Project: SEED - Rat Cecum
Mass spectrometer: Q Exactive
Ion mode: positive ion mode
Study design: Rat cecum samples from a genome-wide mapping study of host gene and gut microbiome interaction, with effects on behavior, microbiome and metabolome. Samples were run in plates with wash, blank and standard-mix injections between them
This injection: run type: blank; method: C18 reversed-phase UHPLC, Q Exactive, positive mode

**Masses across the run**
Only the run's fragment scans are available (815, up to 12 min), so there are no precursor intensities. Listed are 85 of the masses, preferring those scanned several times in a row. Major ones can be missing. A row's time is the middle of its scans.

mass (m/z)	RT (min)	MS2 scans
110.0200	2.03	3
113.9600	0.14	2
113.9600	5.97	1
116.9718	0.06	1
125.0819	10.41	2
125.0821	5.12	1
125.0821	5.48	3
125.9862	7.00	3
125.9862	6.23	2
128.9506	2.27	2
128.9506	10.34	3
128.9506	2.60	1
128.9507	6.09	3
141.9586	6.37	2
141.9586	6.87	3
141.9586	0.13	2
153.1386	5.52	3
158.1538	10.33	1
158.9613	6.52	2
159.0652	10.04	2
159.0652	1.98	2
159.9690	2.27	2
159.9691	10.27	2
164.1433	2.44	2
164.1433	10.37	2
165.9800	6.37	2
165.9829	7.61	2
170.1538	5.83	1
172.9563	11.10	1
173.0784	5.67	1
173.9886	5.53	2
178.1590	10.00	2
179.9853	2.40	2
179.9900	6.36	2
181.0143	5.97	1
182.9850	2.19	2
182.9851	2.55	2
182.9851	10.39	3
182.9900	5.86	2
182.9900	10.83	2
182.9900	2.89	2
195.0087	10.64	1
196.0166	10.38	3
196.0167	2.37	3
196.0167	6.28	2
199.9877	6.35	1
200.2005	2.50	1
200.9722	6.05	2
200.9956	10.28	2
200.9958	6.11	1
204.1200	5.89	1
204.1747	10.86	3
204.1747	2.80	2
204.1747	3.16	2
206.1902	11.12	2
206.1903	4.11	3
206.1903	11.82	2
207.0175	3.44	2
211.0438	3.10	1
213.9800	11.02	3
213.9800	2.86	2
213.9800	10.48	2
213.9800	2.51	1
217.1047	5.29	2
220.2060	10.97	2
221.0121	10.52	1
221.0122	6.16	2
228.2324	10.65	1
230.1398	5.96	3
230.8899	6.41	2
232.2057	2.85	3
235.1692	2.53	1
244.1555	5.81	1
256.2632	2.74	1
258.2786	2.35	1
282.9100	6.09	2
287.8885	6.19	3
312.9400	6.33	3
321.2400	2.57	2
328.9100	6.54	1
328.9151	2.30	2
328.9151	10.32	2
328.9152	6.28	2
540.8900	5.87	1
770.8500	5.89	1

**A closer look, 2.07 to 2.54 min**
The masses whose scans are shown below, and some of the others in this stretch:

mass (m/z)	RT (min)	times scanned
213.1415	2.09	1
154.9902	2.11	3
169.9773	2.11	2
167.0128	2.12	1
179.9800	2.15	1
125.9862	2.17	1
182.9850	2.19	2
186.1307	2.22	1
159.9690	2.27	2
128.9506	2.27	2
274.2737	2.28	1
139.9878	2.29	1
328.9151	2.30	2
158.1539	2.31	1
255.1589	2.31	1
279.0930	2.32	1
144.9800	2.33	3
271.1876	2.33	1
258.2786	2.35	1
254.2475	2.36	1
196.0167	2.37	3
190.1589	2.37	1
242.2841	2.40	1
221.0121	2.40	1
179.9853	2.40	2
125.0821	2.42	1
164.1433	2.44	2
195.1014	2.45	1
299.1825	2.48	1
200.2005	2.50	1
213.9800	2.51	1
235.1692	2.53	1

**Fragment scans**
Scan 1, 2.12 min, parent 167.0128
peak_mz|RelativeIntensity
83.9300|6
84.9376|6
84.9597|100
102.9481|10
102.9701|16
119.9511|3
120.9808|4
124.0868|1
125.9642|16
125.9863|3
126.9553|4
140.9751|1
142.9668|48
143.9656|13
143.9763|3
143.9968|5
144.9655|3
Likely inorganic or metal-containing ion.

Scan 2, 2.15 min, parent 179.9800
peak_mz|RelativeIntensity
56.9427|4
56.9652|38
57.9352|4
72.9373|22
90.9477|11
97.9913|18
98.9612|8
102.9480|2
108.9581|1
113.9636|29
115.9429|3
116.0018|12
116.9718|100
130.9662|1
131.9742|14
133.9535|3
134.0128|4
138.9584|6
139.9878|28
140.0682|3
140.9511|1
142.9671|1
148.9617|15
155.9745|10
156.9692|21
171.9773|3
Likely inorganic or metal-containing ion.

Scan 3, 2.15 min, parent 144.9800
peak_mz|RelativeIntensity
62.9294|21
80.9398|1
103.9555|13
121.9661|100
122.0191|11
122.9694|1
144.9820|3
Likely inorganic or metal-containing ion.

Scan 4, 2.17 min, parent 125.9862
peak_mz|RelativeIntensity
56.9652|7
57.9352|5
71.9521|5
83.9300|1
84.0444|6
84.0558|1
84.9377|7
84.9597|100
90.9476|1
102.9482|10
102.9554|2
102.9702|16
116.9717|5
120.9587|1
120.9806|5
Likely inorganic or metal-containing ion.

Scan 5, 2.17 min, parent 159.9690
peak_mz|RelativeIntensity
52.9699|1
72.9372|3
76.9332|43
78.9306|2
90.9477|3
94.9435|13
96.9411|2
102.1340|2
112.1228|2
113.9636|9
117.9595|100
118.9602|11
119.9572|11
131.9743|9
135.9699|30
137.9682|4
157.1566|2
Likely inorganic or metal-containing ion.

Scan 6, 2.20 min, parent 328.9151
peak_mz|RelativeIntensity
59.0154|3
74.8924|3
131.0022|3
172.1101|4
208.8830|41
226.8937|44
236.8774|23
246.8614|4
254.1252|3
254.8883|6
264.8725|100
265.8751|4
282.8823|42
Likely inorganic or metal-containing ion.

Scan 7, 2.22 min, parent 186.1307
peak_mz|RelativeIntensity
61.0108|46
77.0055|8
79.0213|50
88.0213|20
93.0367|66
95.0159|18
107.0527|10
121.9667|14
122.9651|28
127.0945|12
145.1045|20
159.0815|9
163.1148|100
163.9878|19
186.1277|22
Tentative composition C10H20NS+. A better scan would help confirm this.

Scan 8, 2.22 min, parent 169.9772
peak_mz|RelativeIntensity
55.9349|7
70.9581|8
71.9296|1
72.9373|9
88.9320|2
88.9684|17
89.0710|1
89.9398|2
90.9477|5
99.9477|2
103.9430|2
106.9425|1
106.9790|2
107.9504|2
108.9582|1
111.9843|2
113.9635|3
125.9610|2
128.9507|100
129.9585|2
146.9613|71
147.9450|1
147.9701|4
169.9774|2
Likely inorganic or metal-containing ion.

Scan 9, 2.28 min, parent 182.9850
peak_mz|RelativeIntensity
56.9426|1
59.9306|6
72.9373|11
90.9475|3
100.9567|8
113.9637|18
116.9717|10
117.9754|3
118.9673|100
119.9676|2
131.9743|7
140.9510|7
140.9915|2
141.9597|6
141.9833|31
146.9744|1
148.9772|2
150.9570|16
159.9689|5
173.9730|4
Likely inorganic or metal-containing ion.

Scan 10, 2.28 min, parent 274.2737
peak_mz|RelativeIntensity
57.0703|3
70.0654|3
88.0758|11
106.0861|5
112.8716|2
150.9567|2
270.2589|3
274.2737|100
[M+H]+ of C16H35NO2; a weak lead is Lauryldiethanolamine, CCCCCCCCCCCCN(CCO)CCO or something close to it.

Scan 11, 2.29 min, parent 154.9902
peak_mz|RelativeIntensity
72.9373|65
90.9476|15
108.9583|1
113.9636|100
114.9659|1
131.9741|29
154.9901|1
Likely inorganic or metal-containing ion.

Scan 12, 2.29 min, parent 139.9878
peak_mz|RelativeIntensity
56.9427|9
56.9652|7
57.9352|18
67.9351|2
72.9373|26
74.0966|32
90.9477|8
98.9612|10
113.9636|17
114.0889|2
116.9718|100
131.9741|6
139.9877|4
Likely inorganic or metal-containing ion.

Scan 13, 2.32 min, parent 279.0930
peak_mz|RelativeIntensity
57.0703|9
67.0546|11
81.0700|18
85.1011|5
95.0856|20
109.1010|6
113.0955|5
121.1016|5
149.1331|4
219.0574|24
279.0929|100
Composition C18H16OP+; not identified further.

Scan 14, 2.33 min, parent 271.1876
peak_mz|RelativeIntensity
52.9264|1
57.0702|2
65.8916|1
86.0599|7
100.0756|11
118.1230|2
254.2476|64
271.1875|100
Not annotated.

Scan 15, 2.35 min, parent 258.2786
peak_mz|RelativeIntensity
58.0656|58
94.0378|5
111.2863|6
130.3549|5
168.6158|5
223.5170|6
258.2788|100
Composition C16H36NO+; not identified further. A better scan would help confirm this.

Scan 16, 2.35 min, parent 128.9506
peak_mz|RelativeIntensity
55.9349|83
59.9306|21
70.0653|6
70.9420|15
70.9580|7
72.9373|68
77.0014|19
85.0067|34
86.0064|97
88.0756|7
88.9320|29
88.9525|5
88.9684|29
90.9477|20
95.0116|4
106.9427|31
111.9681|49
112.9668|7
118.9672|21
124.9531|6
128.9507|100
Likely inorganic or metal-containing ion.

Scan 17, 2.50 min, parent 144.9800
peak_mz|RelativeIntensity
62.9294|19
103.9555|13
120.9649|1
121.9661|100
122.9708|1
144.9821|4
Likely inorganic or metal-containing ion. A better scan would help confirm this.

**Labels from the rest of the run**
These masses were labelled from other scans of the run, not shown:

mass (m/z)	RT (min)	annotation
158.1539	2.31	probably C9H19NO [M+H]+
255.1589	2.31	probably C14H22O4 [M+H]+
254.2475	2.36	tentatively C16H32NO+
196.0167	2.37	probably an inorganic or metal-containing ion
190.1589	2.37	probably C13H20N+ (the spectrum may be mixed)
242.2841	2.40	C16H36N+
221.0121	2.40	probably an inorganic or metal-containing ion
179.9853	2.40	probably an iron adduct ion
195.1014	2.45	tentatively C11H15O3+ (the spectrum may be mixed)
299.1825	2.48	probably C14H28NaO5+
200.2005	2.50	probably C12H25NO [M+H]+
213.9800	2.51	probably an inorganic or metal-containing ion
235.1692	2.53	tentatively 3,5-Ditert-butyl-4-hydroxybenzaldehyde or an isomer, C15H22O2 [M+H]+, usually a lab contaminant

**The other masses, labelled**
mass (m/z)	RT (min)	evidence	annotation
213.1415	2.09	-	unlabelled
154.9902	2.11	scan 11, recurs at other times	probably an inorganic or metal-containing ion (perhaps background, or a peak's tail)
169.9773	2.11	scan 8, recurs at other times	probably an inorganic or metal-containing ion (perhaps background, or a peak's tail)
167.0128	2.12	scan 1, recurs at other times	probably an inorganic or metal-containing ion (perhaps background, or a peak's tail)
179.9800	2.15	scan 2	probably an inorganic or metal-containing ion
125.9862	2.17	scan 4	probably an inorganic or metal-containing ion
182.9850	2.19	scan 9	probably an inorganic or metal-containing ion
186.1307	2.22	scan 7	tentatively C10H20NS+
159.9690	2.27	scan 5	probably an inorganic or metal-containing ion
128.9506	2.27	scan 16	probably an inorganic or metal-containing ion
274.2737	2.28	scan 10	tentatively Lauryldiethanolamine or an isomer, C16H35NO2 [M+H]+, usually a lab contaminant
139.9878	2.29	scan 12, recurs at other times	probably an inorganic or metal-containing ion (perhaps background, or a peak's tail)
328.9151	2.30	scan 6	probably an inorganic or metal-containing ion
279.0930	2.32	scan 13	probably C18H16OP+
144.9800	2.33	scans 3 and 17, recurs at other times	probably an inorganic or metal-containing ion (perhaps background, or a peak's tail)
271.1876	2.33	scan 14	unlabelled
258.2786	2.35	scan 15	probably C16H36NO+
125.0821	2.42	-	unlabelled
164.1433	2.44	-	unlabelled